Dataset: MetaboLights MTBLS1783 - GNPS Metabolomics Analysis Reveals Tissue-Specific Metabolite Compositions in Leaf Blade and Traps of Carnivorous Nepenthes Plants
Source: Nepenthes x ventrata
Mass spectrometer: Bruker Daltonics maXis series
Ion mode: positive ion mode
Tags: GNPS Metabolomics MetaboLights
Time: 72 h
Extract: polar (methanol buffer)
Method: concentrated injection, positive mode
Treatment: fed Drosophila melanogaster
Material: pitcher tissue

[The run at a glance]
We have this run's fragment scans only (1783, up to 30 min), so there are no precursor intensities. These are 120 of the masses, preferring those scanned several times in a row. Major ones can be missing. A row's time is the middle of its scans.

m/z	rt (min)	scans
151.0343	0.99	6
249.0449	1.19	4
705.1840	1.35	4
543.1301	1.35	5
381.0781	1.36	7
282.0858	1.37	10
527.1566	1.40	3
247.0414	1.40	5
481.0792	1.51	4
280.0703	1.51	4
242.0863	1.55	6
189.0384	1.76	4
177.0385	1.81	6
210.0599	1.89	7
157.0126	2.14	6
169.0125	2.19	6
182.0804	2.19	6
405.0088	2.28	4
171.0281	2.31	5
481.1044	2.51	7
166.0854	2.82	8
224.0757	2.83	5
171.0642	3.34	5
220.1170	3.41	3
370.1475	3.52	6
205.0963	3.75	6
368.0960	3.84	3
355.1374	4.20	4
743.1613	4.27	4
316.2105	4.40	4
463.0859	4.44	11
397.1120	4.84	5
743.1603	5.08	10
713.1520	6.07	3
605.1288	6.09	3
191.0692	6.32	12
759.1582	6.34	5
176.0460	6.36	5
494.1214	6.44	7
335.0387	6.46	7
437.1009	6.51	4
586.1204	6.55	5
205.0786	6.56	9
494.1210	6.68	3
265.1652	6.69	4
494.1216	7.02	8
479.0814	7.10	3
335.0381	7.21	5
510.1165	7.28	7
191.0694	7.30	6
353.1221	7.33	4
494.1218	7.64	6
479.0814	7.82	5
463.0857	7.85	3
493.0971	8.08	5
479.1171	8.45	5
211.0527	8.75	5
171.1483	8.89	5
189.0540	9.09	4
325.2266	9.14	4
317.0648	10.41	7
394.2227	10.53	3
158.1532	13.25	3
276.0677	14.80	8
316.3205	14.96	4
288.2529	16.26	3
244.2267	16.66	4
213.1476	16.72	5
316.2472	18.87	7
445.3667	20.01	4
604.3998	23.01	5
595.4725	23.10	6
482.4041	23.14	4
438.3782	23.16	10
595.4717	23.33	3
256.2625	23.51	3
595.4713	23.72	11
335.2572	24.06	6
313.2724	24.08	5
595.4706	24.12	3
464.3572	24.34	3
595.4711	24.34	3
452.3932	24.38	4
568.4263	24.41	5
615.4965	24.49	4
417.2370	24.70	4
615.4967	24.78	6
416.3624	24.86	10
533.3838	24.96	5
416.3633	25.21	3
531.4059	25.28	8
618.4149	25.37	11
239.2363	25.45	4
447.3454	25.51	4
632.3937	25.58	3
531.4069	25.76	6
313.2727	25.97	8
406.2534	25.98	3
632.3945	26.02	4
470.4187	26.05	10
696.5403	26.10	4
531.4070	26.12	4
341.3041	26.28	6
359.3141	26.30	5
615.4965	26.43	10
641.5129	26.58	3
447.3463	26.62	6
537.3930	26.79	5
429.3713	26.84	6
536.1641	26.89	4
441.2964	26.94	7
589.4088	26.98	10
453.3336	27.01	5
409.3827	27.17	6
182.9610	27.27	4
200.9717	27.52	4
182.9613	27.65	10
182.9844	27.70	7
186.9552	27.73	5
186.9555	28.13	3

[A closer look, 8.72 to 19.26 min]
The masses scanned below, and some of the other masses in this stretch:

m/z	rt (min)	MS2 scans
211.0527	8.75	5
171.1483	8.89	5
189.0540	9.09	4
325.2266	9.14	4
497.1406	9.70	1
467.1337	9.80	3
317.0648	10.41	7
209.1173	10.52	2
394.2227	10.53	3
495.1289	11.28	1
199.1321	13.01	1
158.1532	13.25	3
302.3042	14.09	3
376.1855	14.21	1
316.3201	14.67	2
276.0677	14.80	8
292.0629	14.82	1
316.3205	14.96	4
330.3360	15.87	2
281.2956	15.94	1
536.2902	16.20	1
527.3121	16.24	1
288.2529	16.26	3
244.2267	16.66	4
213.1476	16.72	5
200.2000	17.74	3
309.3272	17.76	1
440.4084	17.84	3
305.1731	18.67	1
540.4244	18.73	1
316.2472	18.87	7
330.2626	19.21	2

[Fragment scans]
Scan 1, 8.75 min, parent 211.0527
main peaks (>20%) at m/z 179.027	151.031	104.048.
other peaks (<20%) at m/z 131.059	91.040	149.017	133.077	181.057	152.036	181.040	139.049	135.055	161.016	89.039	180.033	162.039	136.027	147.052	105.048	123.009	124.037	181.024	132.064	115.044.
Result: Likely formula C9H10N2O2S ([M+H]+, ion C9H11N2O2S+). Confidence 0.87.
Peak assignments:
m/z 179.027 C8H7N2OS+
m/z 161.016 C8H5N2S+
m/z 151.031 C7H7N2S+
m/z 149.017 C7H5N2S+
m/z 139.049 C6H7N2O2+
m/z 135.055 C7H7N2O+
m/z 131.059 C8H7N2+
m/z 104.048 C7H6N+
m/z 91.040 C6H5N+•

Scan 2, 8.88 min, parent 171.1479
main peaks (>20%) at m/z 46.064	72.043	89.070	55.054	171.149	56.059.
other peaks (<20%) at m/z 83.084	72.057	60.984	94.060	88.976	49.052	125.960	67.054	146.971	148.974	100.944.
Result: Likely formula C9H18N2O ([M+H]+, ion C9H19N2O+). Confidence 0.92. Likely class: Organic carbonic acids and derivatives. A better scan would help confirm this.
Peak assignments:
m/z 171.149 C9H19N2O+ precursor
m/z 89.070 C3H9N2O+
m/z 67.054 C5H7+
m/z 55.054 C4H7+
m/z 46.064 C2H8N+
Possible structures for C9H18N2O [M+H]+ (probability):
3-Cyclohexyl-1,1-dimethylurea, CN(C)C(=O)NC1CCCCC1 0.35
something else 0.65

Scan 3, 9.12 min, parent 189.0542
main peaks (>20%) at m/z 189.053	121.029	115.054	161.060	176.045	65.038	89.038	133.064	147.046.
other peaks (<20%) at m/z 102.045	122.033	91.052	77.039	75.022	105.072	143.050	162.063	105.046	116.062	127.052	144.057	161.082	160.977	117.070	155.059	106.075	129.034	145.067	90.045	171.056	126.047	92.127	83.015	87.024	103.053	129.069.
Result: The ion is C11H9O3+. Confidence 1.00.
Peak assignments:
m/z 189.053 C11H9O3+ precursor
m/z 176.045 C10H8O3+•
m/z 161.060 C10H9O2+
m/z 143.050 C10H7O+
m/z 133.064 C9H9O+
m/z 129.034 C9H5O+
m/z 121.029 C7H5O2+
m/z 117.070 C9H9+
m/z 116.062 C9H8+•
m/z 115.054 C9H7+
m/z 103.053 C8H7+
m/z 102.045 C8H6+•
m/z 89.038 C7H5+
m/z 77.039 C6H5+
m/z 65.038 C5H5+

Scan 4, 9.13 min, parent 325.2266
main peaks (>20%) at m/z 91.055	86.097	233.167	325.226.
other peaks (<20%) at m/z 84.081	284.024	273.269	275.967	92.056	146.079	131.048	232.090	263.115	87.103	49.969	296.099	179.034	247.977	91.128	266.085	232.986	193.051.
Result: The ion is C21H29N2O+. A better scan would help confirm this.

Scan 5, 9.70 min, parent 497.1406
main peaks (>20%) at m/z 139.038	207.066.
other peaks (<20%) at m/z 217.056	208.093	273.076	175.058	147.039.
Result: Formula candidates: C21H25N2O12+ 0.15.

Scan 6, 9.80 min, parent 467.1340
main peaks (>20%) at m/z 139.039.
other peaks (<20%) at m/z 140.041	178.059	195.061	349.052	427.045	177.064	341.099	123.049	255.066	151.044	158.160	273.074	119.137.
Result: Ion formula probably C25H23O9+. A better scan would help confirm this. Confidence 0.76.
Peak assignments:
m/z 341.099 C19H17O6+
m/z 273.074 C15H13O5+
m/z 255.066 C15H11O4+
m/z 139.039 C7H7O3+

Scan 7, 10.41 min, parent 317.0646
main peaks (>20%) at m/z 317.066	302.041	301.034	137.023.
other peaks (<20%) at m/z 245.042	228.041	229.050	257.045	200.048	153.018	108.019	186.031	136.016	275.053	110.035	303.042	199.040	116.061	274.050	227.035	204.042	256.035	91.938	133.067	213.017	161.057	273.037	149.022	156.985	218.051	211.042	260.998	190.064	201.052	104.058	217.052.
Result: Tentative: 3-O-methylquercetin (C16H12O7, [M+H]+), COc1c(-c2ccc(O)c(O)c2)oc2cc(O)cc(O)c2c1=O, or a close isomer. The spectrum does not separate it from Azaleatin (COc1cc(O)cc2oc(-c3ccc(O)c(O)c3)c(O)c(=O)c12). Class: Phenylpropanoids and polyketides / Flavonoids.
Peak assignments:
m/z 317.066 C16H13O7+ precursor
m/z 302.041 C15H10O7+•
m/z 301.034 C15H9O7+
m/z 275.053 C14H11O6+
m/z 273.037 C14H9O6+
m/z 257.045 C14H9O5+
m/z 229.050 C13H9O4+
m/z 228.041 C13H8O4+•
m/z 186.031 C11H6O3+•
m/z 153.018 C7H5O4+
m/z 137.023 C7H5O3+
m/z 136.016 C7H4O3+•
m/z 110.035 C6H6O2+•

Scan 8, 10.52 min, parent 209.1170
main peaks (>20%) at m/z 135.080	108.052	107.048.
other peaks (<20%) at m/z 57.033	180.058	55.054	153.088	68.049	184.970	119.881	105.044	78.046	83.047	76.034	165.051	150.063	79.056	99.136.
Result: Likely formula C12H16O3 ([M+H]+, ion C12H17O3+). Confidence 0.75.
Peak assignments:
m/z 135.080 C9H11O+
m/z 57.033 C3H5O+
m/z 55.054 C4H7+

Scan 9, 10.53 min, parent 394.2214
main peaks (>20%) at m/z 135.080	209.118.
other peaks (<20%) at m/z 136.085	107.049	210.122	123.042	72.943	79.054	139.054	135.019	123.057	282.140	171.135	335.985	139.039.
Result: The ion is C21H32NO6+. Confidence 1.00.
Peak assignments:
m/z 209.118 C15H15N+•
m/z 139.054 C11H7+
m/z 139.039 C7H7O3+
m/z 135.080 C9H11O+
m/z 107.049 C7H7O+
m/z 79.054 C6H7+

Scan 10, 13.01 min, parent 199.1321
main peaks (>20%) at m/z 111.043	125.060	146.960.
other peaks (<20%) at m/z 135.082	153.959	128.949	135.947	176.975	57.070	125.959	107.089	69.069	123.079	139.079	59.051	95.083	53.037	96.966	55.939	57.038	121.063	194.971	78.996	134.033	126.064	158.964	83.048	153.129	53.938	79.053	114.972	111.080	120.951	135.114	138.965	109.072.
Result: The ion is C11H19O3+. Confidence 0.96.
Peak assignments:
m/z 125.060 C7H9O2+
m/z 111.080 C7H11O+
m/z 111.043 C6H7O2+
m/z 83.048 C5H7O+
m/z 69.069 C5H9+
m/z 57.070 C4H9+

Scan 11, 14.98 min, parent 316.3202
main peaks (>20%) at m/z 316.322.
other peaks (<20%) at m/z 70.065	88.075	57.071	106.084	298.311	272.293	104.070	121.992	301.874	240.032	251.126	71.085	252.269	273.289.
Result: Likely formula C19H41NO2 ([M+H]+, ion C19H42NO2+). Confidence 0.97.
Peak assignments:
m/z 316.322 C19H42NO2+ precursor
m/z 298.311 C19H40NO+
m/z 272.293 C17H38NO+
m/z 252.269 C17H34N+
m/z 104.070 C4H10NO2+
m/z 88.075 C4H10NO+
m/z 71.085 C5H11+
m/z 70.065 C4H8N+
Possible structures (probability):
2-[2-hydroxyethyl(pentadecyl)amino]ethanol, CCCCCCCCCCCCCCCN(CCO)CCO as [M+H]+ 0.44
FA 19:0, CCCCCCCCCCCCCCCCCCC(=O)O as [M+NH4]+ 0.09
Methyl stearate, CCCCCCCCCCCCCCCCCC(=O)OC as [M+NH4]+ 0.07
something else 0.40

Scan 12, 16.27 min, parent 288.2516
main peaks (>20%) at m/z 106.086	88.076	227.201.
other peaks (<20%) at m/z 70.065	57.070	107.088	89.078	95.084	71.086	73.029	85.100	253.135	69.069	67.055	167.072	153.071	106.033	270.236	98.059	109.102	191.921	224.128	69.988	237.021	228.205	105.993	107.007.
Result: Tentative: Lauryl diethanolamide (C16H33NO3, [M+H]+), CCCCCCCCCCCC(=O)N(CCO)CCO, or a close isomer. Branching and double-bond position are not determined by this spectrum. (Lipids and lipid-like molecules / Fatty Acyls).
Peak assignments:
m/z 227.201 C14H27O2+
m/z 106.086 C4H12NO2+
m/z 88.076 C4H10NO+
m/z 85.100 C6H13+
m/z 71.086 C5H11+
m/z 70.065 C4H8N+
m/z 67.055 C5H7+
m/z 57.070 C4H9+

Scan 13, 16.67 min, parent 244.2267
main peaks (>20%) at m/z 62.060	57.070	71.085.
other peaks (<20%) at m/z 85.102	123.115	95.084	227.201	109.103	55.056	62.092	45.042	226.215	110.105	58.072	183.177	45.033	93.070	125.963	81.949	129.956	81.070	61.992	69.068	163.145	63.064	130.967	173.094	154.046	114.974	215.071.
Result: Fragments are those of a N-acylethanolamine. Mass fits NAE 12:0, C14H29NO2, as [M+H]+.
Peak assignments:
m/z 227.201 C14H27O2+
m/z 71.085 C5H11+
m/z 62.060 C2H8NO+
m/z 57.070 C4H9+

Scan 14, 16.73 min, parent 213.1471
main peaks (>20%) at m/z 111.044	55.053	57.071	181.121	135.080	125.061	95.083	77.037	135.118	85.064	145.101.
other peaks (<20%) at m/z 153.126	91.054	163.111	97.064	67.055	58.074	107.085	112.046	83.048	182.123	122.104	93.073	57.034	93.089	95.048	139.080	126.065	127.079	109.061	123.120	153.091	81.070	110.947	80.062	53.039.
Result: Likely formula C12H20O3 ([M+H]+, ion C12H21O3+). Confidence 0.92.
Peak assignments:
m/z 181.121 C11H17O2+
m/z 163.111 C11H15O+
m/z 153.126 C10H17O+
m/z 153.091 C9H13O2+
m/z 145.101 C11H13+
m/z 135.080 C9H11O+
m/z 111.044 C6H7O2+
m/z 107.085 C8H11+
m/z 97.064 C6H9O+
m/z 91.054 C7H7+
m/z 85.064 C5H9O+
m/z 83.048 C5H7O+
m/z 81.070 C6H9+
m/z 77.037 C6H5+
m/z 57.071 C4H9+
m/z 57.034 C3H5O+
m/z 55.053 C4H7+
m/z 53.039 C4H5+

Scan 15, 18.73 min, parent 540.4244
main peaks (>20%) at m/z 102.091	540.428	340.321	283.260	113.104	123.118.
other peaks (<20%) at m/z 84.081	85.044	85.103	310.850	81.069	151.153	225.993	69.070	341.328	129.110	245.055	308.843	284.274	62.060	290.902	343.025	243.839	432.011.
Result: Ion formula probably C31H58NO6+. Confidence 0.86.
Peak assignments:
m/z 540.428 C31H58NO6+ precursor
m/z 340.321 C21H42NO2+
m/z 102.091 C5H12NO+
m/z 84.081 C5H10N+
m/z 81.069 C6H9+
m/z 69.070 C5H9+
m/z 62.060 C2H8NO+
Possible structures for C31H57NO6 [M+H]+ (probability):
CC12CCC3C(CCC4CC(OCOCC(N)CCCOCO)CCC43C)C1CCC2CCCCOCO 0.16
something else 0.84

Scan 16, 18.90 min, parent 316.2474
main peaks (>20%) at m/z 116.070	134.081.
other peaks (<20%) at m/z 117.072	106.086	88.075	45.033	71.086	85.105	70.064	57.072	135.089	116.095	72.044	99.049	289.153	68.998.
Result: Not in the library, but it fragments like Lauric isopropanolamide (CCCCCCCCCCCC(=O)NCC(C)O) offset by +58.0055 = +C2H2O2. Ion C17H34NO4+, neutral C17H33NO4. The link is tentative.
Peak assignments:
m/z 134.081 C5H12NO3+
m/z 116.070 C5H10NO2+
m/z 71.086 C5H11+

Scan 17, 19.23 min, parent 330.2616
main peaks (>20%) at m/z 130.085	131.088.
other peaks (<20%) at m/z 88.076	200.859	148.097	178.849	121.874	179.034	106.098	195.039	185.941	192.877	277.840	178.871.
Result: Ion formula probably C18H36NO4+. Confidence 0.79.
Peak assignments:
m/z 148.097 C6H14NO3+
m/z 130.085 C6H12NO2+
m/z 88.076 C4H10NO+

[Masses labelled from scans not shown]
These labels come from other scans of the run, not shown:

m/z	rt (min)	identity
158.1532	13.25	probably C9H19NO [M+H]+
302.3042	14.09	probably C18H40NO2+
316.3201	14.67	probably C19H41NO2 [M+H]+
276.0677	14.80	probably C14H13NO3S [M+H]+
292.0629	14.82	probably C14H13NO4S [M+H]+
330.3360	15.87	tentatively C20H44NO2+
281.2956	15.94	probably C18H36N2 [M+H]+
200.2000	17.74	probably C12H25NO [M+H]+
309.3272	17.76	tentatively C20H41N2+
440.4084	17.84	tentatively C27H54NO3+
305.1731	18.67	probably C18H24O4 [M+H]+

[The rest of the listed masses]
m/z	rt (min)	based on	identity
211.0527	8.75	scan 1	probably C9H10N2O2S [M+H]+
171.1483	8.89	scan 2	probably C9H18N2O [M+H]+
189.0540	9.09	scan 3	C11H9O3+
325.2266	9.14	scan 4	probably C21H29N2O+
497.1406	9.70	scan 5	unassigned
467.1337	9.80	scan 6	tentatively C25H23O9+
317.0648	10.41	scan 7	tentatively 3-O-methylquercetin or an isomer, C16H12O7 [M+H]+
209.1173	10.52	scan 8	probably C12H16O3 [M+H]+
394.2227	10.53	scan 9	C21H32NO6+
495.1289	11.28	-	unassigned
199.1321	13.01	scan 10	C11H19O3+
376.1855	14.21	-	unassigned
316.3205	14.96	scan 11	probably C19H41NO2 [M+H]+
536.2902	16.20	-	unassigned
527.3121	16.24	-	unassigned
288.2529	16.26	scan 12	tentatively Lauryl diethanolamide or an isomer, C16H33NO3 [M+H]+, usually a lab contaminant
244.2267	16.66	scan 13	NAE 12:0, C14H29NO2 [M+H]+
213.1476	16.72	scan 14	probably C12H20O3 [M+H]+
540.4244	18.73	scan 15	tentatively C31H58NO6+
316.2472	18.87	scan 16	C17H34NO4+
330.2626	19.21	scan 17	tentatively C18H36NO4+